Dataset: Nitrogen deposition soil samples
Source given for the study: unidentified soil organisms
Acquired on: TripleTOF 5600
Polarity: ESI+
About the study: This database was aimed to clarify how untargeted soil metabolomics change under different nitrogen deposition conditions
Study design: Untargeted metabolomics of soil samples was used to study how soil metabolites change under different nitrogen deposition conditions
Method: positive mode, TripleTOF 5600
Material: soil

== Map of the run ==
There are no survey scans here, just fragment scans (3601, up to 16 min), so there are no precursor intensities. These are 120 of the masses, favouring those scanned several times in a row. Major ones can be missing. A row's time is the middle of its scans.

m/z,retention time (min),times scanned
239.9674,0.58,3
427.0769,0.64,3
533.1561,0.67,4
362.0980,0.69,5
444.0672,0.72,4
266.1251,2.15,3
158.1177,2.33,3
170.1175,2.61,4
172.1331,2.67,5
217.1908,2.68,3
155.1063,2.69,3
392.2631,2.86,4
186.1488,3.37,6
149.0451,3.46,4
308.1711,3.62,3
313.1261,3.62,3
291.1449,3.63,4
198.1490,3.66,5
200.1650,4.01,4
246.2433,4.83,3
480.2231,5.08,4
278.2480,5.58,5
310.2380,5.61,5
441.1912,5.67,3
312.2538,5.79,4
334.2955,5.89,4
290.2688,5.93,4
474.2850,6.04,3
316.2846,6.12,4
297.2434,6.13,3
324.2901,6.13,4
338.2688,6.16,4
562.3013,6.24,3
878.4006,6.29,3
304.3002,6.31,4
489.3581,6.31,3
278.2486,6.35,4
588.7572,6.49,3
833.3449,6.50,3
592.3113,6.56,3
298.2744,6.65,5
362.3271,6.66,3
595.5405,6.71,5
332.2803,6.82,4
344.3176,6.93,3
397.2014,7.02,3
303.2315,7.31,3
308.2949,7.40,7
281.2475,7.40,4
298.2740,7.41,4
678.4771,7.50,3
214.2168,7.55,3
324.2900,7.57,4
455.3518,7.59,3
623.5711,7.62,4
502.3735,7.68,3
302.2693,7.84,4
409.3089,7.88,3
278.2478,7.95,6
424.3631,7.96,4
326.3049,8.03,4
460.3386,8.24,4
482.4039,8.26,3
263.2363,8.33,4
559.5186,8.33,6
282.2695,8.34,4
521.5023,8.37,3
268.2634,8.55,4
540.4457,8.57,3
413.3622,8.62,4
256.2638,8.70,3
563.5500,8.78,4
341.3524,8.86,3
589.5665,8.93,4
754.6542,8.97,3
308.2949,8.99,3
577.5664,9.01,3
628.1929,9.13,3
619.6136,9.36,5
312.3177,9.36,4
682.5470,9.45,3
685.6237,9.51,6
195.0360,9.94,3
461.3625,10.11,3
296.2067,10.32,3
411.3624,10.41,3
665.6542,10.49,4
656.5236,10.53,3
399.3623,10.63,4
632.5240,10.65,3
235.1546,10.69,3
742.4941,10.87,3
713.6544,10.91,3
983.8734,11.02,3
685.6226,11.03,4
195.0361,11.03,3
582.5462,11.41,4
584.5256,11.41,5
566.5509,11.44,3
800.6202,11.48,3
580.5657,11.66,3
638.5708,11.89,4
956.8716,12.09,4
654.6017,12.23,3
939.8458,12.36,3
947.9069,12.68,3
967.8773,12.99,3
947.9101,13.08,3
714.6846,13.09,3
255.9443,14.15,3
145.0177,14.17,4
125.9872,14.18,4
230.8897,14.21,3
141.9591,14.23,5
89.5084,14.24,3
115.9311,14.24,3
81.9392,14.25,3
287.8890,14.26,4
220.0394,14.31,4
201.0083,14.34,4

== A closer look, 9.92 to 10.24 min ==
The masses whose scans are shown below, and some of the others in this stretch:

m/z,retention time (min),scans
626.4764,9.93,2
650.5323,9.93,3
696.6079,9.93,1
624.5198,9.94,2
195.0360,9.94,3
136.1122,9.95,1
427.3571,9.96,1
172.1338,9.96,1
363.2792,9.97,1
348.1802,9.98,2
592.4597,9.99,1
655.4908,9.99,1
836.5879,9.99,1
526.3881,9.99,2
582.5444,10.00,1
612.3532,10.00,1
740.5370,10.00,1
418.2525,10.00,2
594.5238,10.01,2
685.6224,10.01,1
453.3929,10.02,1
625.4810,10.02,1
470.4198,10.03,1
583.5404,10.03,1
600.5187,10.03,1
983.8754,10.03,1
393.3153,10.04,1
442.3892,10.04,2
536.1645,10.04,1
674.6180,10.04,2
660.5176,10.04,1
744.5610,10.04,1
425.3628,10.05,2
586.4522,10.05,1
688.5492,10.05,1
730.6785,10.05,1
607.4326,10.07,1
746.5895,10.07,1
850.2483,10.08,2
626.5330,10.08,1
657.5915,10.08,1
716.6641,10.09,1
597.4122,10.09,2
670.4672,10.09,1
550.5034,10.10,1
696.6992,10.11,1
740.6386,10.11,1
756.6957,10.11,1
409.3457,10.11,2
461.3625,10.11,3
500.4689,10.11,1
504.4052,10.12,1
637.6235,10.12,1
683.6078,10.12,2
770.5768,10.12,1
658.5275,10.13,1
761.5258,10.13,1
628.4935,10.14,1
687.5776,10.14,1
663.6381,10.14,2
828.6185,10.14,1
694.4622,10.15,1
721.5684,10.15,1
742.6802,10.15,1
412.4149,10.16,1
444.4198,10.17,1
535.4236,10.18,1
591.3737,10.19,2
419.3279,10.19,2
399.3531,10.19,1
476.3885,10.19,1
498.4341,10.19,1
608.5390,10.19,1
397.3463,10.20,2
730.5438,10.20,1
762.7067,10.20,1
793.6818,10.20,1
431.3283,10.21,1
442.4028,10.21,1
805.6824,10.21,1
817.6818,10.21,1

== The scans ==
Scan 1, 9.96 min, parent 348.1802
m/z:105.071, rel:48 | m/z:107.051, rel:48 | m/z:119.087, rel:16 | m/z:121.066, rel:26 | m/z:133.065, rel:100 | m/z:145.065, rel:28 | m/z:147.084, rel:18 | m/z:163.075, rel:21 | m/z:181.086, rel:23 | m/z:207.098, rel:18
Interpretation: C19H26NO5+; most likely C19H22O5 as [M+NH4]+. No structure assigned.
Assigned peaks:
181.086 C10H13O3+
163.075 C10H11O2+
145.065 C10H9O+
133.065 C9H9O+
121.066 C8H9O+
119.087 C9H11+
107.051 C7H7O+
105.071 C8H9+
Ranked candidates for C19H22O5 [M+NH4]+:
OCC(O)COc1ccc(Cc2ccc(OCC3CO3)cc2)cc1 (0.18)
OCC(O)COc1ccccc1Cc1ccccc1OCC1CO1 (0.06)
OCC(O)COc1ccccc1Cc1ccc(OCC2CO2)cc1 (0.05)
not listed (0.71)

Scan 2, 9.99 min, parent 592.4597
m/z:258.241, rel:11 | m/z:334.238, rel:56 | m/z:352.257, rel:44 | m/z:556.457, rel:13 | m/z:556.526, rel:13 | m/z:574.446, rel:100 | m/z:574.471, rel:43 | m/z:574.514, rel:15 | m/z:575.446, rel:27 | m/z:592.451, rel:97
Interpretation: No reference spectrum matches. Formula: undetermined.

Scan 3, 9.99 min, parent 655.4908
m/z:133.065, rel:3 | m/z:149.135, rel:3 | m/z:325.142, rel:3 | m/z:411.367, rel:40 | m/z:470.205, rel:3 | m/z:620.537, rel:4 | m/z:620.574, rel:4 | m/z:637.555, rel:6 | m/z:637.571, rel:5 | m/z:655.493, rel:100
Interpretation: Best ion formula, uncertain: C39H68NaO6+.
Assigned peaks:
655.493 C39H68NaO6+ precursor
411.367 C29H47O+
133.065 C9H9O+

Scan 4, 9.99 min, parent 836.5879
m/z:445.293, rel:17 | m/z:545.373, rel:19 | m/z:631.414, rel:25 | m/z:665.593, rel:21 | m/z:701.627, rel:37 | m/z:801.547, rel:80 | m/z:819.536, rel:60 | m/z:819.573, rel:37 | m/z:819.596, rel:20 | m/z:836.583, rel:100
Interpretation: Best ion formula, uncertain: C47H82NO11+. A better scan would help confirm this.
Assigned peaks:
836.583 C47H82NO11+ precursor
801.547 C47H77O10+ (H2O + NH3 lost)
665.593 C45H77O3+
545.373 C29H53O9+

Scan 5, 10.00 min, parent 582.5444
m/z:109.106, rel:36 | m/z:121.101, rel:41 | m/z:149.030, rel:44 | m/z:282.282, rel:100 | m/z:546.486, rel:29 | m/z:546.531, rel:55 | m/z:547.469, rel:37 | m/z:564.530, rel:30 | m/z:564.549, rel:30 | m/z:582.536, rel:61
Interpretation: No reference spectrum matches. Formula: undetermined.

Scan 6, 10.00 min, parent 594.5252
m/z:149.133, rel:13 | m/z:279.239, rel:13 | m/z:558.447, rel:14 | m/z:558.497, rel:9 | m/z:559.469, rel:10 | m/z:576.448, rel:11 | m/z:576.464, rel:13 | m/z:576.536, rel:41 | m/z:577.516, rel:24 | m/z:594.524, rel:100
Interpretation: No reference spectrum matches. Formula: undetermined.

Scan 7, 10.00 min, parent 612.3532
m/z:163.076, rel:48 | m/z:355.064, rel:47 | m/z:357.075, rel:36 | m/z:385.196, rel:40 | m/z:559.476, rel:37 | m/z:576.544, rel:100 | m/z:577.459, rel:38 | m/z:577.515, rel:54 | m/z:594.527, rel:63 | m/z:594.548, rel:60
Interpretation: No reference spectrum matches. Formula: undetermined.

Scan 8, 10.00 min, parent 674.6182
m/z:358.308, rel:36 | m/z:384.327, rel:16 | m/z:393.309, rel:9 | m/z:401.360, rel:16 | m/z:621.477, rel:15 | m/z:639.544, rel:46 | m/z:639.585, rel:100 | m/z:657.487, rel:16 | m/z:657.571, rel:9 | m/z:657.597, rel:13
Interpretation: Best ion formula, uncertain: C42H80N3O3+. Another ion of the same compound would help confirm this.
Assigned peaks:
657.597 C42H77N2O3+ (NH3 lost)
639.585 C42H75N2O2+ (H2O + NH3 lost)
393.309 C23H41N2O3+
384.327 C21H42N3O3+

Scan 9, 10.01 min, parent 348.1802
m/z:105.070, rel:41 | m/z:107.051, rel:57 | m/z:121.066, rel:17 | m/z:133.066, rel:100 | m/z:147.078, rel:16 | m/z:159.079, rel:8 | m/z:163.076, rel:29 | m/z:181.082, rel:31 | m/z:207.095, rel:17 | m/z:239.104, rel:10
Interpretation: C19H26NO5+; most likely C19H22O5 as [M+NH4]+. No structure assigned.
Assigned peaks:
163.076 C10H11O2+
133.066 C9H9O+
121.066 C8H9O+
107.051 C7H7O+
105.070 C8H9+
Ranked candidates for C19H22O5 [M+NH4]+:
OCC(O)COc1ccc(Cc2ccc(OCC3CO3)cc2)cc1 (0.18)
OCC(O)COc1ccccc1Cc1ccccc1OCC1CO1 (0.06)
OCC(O)COc1ccccc1Cc1ccc(OCC2CO2)cc1 (0.05)
not listed (0.71)

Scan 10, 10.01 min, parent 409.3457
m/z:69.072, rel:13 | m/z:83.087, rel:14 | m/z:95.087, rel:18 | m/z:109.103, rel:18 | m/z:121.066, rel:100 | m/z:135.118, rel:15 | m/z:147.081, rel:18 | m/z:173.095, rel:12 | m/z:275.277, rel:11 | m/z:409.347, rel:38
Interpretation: C29H45O+; most likely C29H44O as [M+H]+. No structure assigned. Likely class: Steroids and steroid derivatives.
Assigned peaks:
409.347 C29H45O+ precursor
275.277 C20H35+
173.095 C12H13O+
147.081 C10H11O+
135.118 C10H15+
121.066 C8H9O+
109.103 C8H13+
95.087 C7H11+
83.087 C6H11+
Ranked candidates for C29H44O [M+H]+:
C=C(C)C(CC)CCC(C)C1CCC2C3CCC4=CC(=O)C=CC4(C)C3CCC12C (in silico) (0.14)
not listed (0.86)

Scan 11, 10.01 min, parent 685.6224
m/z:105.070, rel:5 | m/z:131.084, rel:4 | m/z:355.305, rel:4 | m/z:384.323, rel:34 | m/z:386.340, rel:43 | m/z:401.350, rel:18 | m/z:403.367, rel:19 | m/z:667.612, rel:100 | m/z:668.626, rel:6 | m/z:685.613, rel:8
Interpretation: C44H81N2O3+; most likely C44H80N2O3 as [M+H]+. No structure assigned. Likely class: Fatty Acyls.
Assigned peaks:
667.612 C44H79N2O2+ (H2O lost)
403.367 C26H47N2O+
386.340 C26H44NO+
105.070 C8H9+
Ranked candidates for C44H80N2O3 [M+H]+:
CCCCCCCCCCCCCCCCCC(=O)NCc1cccc(CNC(=O)CCCCCCCCCCC(O)CCCCCC)c1 (0.16)
CCCCCCCCCCCCCCCCCC(=O)NCc1cccc(CNC(=O)CCCCCCCCCCCCCCCCCO)c1 (in silico) (0.03)
not listed (0.81)

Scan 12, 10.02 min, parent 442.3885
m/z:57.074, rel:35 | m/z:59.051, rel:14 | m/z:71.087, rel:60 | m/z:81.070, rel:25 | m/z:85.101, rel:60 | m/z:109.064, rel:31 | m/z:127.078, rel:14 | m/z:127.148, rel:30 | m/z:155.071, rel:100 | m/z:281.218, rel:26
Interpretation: Tentatively DINCH, CC(C)CCCCCCOC(=O)C1CCCCC1C(=O)OCCCCCCC(C)C (C26H48O4, [M+NH4]+). Likely class: Fatty Acyls.
Assigned peaks:
155.071 C8H11O3+
127.148 C9H19+
109.064 C7H9O+
85.101 C6H13+
81.070 C6H9+
71.087 C5H11+
Ranked candidates for C26H48O4 [M+NH4]+:
DINCH, CC(C)CCCCCCOC(=O)C1CCCCC1C(=O)OCCCCCCC(C)C (0.63)
bis(3,5,5-trimethylhexyl) cyclohexane-1,2-dicarboxylate, CC(CCOC(=O)C1CCCCC1C(=O)OCCC(C)CC(C)(C)C)CC(C)(C)C (0.10)
dinonyl cyclohexane-1,2-dicarboxylate, CCCCCCCCCOC(=O)C1CCCCC1C(=O)OCCCCCCCCC (0.05)
bis(2,6-dimethylheptyl) cyclohexane-1,2-dicarboxylate, CC(C)CCCC(C)COC(=O)C1CCCCC1C(=O)OCC(C)CCCC(C)C (0.04)
bis(4-methyloctyl) (1R,2S)-cyclohexane-1,2-dicarboxylate, CCCCC(C)CCCOC(=O)C1CCCCC1C(=O)OCCCC(C)CCCC (0.04)
not listed (0.14)

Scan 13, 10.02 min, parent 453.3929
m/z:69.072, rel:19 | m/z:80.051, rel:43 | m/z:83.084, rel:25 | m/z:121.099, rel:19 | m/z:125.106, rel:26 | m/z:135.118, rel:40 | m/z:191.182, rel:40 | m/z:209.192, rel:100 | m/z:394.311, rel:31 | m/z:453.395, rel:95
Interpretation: Best ion formula, uncertain: C28H53O4+. Another ion of the same compound would help confirm this.

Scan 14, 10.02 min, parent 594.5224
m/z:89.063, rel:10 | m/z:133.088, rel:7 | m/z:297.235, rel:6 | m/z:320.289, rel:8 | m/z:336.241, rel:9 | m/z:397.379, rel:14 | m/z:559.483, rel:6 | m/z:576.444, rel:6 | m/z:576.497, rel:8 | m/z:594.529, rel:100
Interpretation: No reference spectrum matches. Formula: undetermined. Mass differences fit H2O + NH3 to 559.483.

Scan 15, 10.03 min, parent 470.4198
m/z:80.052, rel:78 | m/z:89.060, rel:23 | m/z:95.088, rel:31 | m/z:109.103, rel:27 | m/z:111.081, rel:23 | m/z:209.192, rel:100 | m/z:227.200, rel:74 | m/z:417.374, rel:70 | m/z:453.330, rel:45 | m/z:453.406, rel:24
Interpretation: Best ion formula, uncertain: C28H56NO4+.
Assigned peaks:
417.374 C28H49O2+ (2 H2O + NH3 lost)
227.200 C14H27O2+
209.192 C14H25O+
111.081 C7H11O+
109.103 C8H13+

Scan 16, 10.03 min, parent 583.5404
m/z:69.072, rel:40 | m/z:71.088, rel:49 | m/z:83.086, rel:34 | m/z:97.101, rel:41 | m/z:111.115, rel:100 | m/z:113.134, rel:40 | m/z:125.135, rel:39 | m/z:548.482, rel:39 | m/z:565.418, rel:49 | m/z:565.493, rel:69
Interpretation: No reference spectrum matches. Formula: undetermined. Small ions: 113.134 C8H17+, 97.101 C7H13+, 83.086 C6H11+, 69.072 C5H9+.

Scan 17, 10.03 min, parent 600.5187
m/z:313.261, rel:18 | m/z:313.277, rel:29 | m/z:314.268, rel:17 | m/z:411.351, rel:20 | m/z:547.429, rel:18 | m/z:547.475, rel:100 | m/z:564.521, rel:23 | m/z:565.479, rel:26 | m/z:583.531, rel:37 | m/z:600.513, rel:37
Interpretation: Best ion formula, uncertain: C35H70NO6+.
Assigned peaks:
547.475 C35H63O4+ (2 H2O + NH3 lost)
411.351 C25H47O4+
314.268 C18H36NO3+
313.277 C19H37O3+

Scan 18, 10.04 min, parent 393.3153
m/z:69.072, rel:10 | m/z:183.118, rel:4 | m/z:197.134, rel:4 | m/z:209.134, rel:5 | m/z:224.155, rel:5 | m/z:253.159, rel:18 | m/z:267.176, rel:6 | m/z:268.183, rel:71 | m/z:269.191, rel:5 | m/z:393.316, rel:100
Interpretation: Tentatively Ergosta-4,6,8(14),22-tetraen-3-one, CC(C)C(C)C=CC(C)C1CCC2=C3C=CC4=CC(=O)CCC4(C)C3CCC21C (C28H40O, [M+H]+).
Assigned peaks:
393.316 C28H41O+ precursor
269.191 C19H25O+
267.176 C19H23O+
253.159 C18H21O+
209.134 C16H17+
197.134 C15H17+
183.118 C14H15+
Ranked candidates for C28H40O [M+H]+:
Ergosta-4,6,8(14),22-tetraen-3-one, CC(C)C(C)C=CC(C)C1CCC2=C3C=CC4=CC(=O)CCC4(C)C3CCC21C (0.66)
not listed (0.34)

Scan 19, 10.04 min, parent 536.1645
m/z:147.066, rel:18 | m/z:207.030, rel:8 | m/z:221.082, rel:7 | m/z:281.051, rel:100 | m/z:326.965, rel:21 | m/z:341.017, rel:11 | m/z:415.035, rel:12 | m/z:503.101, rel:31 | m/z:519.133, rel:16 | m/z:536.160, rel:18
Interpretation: Likely siloxane background ion.

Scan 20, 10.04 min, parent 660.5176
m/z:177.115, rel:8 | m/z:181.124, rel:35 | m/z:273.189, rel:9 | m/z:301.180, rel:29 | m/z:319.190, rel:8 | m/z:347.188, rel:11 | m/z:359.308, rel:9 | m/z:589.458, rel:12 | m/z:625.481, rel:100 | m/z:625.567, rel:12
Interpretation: Best ion formula, uncertain: C40H70NO6+. A better scan would help confirm this.
Assigned peaks:
625.481 C40H65O5+ (H2O + NH3 lost)
589.458 C40H61O3+
347.188 C20H27O5+
319.190 C19H27O4+
301.180 C19H25O3+
181.124 C11H17O2+

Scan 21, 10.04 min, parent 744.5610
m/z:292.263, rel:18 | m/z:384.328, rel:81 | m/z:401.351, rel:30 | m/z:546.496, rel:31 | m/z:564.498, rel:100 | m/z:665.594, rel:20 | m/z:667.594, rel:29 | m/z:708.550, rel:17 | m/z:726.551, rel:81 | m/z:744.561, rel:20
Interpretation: A weak lead: HexCer 35:2;O4, C41H77NO10, [M+H]+.
Assigned peaks:
744.561 C41H78NO10+ precursor
726.551 C41H76NO9+ (H2O lost)
564.498 C35H66NO4+
384.328 C26H42NO+
292.263 C19H34NO+

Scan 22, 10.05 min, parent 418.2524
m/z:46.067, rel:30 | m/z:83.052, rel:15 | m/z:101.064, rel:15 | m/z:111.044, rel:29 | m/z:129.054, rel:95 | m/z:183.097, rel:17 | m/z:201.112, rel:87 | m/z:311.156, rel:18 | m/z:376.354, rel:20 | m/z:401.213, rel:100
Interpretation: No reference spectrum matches. Formula: undetermined. Small ions: 46.067 C2H8N+.

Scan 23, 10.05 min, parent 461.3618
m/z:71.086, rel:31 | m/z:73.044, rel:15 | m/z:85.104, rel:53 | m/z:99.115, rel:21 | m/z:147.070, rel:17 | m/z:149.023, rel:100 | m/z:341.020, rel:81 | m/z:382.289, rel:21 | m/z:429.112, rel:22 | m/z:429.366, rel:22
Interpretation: C29H49O4+; most likely C29H48O4 as [M+H]+. No structure assigned.

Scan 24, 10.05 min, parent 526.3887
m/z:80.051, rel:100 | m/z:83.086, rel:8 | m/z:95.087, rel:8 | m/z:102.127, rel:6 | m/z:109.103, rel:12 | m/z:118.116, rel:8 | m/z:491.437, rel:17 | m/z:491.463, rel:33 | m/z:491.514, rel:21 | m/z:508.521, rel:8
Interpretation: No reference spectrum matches. Formula: undetermined. Small ions: 109.103 C8H13+, 102.127 C6H16N+, 95.087 C7H11+, 83.086 C6H11+, 80.051 C5H6N+.

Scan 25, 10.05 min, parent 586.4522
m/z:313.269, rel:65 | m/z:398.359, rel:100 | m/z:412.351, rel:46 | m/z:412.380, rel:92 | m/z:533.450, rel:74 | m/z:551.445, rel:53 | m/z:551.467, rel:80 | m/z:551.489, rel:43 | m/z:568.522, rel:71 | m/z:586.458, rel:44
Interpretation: Best ion formula, uncertain: C29H64NO10+. The call may need more than this one scan.

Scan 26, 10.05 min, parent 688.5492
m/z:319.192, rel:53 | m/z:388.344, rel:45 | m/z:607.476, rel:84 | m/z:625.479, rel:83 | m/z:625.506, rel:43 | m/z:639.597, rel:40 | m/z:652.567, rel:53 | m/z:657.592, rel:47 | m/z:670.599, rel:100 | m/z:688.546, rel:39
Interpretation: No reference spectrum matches. Formula: undetermined.

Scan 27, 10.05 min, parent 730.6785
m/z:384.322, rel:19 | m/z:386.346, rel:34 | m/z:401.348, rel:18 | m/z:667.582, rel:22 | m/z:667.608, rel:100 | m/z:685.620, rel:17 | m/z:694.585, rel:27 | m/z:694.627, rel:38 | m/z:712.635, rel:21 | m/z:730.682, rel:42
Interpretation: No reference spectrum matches. Formula candidates: C47H88NO4+, score 0.11. Mass differences fit C2H7N to 685.620.

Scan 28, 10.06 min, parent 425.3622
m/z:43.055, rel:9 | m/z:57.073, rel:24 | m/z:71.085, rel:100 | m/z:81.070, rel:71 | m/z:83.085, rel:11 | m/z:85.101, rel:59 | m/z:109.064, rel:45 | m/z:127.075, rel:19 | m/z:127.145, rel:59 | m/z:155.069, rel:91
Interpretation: Comes out with scan 12, and the two masses fit one molecule, C26H48O4, as [M+NH4]+ there and [M+H]+ here. Level 2: DINCH | C26H48O4 | [M+H]+ | CC(C)CCCCCCOC(=O)C1CCCCC1C(=O)OCCCCCCC(C)C.
Assigned peaks:
155.069 C8H11O3+
127.075 C7H11O2+
109.064 C7H9O+
85.101 C6H13+ (piece *CCCC(C)C)
81.070 C6H9+
71.085 C5H11+ (piece *CCC(C)C)

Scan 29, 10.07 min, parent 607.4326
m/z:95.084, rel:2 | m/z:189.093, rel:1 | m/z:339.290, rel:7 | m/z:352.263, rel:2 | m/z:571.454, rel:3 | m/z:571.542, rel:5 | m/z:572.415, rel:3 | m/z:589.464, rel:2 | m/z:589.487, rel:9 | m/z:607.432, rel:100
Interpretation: Best ion formula, uncertain: C32H64O8P+.

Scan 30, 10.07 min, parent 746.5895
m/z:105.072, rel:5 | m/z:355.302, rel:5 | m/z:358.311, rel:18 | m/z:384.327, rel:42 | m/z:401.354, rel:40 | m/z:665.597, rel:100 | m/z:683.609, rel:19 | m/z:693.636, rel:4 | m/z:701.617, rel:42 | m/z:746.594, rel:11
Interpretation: Best ion formula, uncertain: C43H81NNaO7+. Another ion of the same compound would help confirm this.
Assigned peaks:
746.594 C43H81NNaO7+ precursor
355.302 C25H39O+

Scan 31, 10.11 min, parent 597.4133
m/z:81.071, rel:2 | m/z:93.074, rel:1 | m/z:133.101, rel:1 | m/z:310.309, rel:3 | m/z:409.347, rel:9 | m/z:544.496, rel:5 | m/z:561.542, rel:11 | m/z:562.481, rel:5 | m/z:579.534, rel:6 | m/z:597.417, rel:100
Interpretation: Ion formula C35H58NaO6+; adduct and structure open. Another ion of the same compound would help confirm this.

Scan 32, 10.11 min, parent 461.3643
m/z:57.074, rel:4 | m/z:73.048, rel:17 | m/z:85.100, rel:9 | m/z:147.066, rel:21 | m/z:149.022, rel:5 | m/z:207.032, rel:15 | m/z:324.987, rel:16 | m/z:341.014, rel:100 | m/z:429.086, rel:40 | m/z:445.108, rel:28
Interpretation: Likely siloxane background ion.

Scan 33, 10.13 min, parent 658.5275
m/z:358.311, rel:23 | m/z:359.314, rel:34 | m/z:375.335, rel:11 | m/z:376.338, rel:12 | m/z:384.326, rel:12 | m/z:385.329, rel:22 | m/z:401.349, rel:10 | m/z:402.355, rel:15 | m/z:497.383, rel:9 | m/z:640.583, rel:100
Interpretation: Best ion formula, uncertain: C37H72NO8+. Another ion of the same compound would help confirm this.
Assigned peaks:
497.383 C29H53O6+
385.329 C23H45O4+
359.314 C21H43O4+
358.311 C24H40NO+

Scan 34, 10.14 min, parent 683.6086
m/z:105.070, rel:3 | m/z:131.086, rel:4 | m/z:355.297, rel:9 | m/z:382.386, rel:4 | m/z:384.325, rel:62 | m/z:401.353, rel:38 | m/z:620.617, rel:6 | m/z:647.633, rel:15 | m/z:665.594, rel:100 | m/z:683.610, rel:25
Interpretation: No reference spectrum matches. Formula candidates: C44H79N2O3+, score 0.46. Mass differences fit HCl to 647.633.

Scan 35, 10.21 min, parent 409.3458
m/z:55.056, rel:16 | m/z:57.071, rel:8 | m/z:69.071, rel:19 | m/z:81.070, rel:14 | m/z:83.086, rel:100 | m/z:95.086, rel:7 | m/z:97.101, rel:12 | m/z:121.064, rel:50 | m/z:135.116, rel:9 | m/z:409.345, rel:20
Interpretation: Tentatively CCC(C=CC(C)C1CCC2C3CCC4=CC(=O)C=CC4(C)C3CCC12C)C(C)C (C29H44O, [M+H]+). Likely class: Steroids and steroid derivatives.
Assigned peaks:
409.345 C29H45O+ precursor
135.116 C10H15+
121.064 C8H9O+
97.101 C7H13+
95.086 C7H11+
83.086 C6H11+
81.070 C6H9+
69.071 C5H9+
57.071 C4H9+
55.056 C4H7+
Ranked candidates for C29H44O [M+H]+:
CCC(C=CC(C)C1CCC2C3CCC4=CC(=O)C=CC4(C)C3CCC12C)C(C)C (0.58)
CCC(C=CC(C)C1CCC2C3CC(=O)C4=CC=CCC4(C)C3CCC12C)C(C)C (0.06)
CCC(C=CC(C)C1CCC2C3CCC4=CC=CC(=O)C4(C)C3CCC12C)C(C)C (0.05)
not listed (0.31)

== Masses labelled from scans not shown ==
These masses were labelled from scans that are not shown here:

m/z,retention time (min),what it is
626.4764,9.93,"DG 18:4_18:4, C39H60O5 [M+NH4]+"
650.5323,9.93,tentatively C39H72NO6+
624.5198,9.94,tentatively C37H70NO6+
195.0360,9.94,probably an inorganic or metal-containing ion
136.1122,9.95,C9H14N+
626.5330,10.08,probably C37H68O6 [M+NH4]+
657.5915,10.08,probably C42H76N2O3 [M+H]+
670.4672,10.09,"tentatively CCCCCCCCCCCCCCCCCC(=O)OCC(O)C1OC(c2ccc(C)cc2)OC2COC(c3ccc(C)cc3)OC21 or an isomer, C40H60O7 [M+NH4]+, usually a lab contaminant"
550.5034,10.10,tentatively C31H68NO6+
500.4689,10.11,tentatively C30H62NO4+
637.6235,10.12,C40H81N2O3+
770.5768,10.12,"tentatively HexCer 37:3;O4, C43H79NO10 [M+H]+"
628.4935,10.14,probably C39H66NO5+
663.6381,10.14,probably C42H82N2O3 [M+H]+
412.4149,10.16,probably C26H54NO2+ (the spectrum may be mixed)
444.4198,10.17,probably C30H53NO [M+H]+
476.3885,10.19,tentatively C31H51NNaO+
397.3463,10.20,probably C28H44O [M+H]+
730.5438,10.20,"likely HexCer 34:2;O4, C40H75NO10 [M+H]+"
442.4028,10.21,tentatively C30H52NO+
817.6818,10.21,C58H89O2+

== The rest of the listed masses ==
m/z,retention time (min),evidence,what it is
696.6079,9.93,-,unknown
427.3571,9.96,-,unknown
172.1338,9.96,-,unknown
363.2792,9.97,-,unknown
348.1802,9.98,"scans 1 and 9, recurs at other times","probably C19H22O5 [M+NH4]+ (perhaps background, or a peak's tail)"
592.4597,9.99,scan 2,unknown
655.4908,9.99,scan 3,tentatively C39H68NaO6+
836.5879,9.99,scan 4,tentatively C47H82NO11+
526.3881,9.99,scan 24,unknown
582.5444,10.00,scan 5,unknown
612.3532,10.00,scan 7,unknown
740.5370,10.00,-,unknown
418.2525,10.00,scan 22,unknown
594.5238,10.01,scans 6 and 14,unknown
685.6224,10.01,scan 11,probably C44H80N2O3 [M+H]+
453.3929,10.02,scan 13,tentatively C28H53O4+
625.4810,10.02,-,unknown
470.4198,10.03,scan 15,tentatively C28H56NO4+
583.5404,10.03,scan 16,unknown
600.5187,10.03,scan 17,tentatively C35H70NO6+
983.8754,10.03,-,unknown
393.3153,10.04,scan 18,"tentatively Ergosta-4,6,8(14),22-tetraen-3-one, C28H40O [M+H]+"
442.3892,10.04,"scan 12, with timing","probably [M+NH4]+ of the molecule that gives 425.3628 (putatively DINCH), usually a lab contaminant"
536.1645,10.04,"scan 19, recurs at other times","probably a siloxane background ion (perhaps background, or a peak's tail)"
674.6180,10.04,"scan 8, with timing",probably [M+NH4]+ of the molecule that gives 657.5915 (C42H76N2O3)
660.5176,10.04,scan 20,tentatively C40H70NO6+
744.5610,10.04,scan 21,"tentatively HexCer 35:2;O4, C41H77NO10 [M+H]+"
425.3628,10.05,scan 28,"putatively DINCH, C26H48O4 [M+H]+, usually a lab contaminant"
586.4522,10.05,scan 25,tentatively C29H64NO10+
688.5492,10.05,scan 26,unknown
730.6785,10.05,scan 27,unknown
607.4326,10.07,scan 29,tentatively C32H64O8P+
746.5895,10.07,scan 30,tentatively C43H81NNaO7+
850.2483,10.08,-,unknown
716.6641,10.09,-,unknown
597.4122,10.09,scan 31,probably C35H58NaO6+
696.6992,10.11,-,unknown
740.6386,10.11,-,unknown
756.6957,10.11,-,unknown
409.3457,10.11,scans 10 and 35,"tentatively CCC(C=CC(C)C1CCC2C3CCC4=CC(=O)C=CC4(C)C3CCC12C)C(C)C, C29H44O [M+H]+"
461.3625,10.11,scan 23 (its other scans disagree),probably C29H48O4 [M+H]+
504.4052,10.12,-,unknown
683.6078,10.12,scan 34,unknown
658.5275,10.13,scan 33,tentatively C37H72NO8+
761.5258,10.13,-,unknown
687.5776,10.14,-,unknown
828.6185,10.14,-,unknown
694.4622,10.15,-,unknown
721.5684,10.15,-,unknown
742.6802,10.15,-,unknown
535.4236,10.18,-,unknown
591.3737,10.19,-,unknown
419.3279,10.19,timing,probably [M+Na]+ of the molecule that gives 397.3463 (C28H44O)
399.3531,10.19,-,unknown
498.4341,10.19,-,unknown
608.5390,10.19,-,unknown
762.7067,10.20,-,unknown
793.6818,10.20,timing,probably [2M+H]+ of the molecule that gives 397.3463 (C28H44O)
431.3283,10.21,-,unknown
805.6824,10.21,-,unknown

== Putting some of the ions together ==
- At 10.05 min, 2 masses probably come from one molecule, putatively DINCH (C26H48O4), usually a lab contaminant: 425.3628 [M+H]+ and 442.3892 [M+NH4]+.
- At 10.08 min, 2 masses probably come from one molecule, C42H76N2O3: 657.5915 [M+H]+ and 674.6180 [M+NH4]+.
- At 10.20 min, 3 masses probably come from one molecule, C28H44O: 397.3463 [M+H]+, 419.3279 [M+Na]+ and 793.6818 [2M+H]+.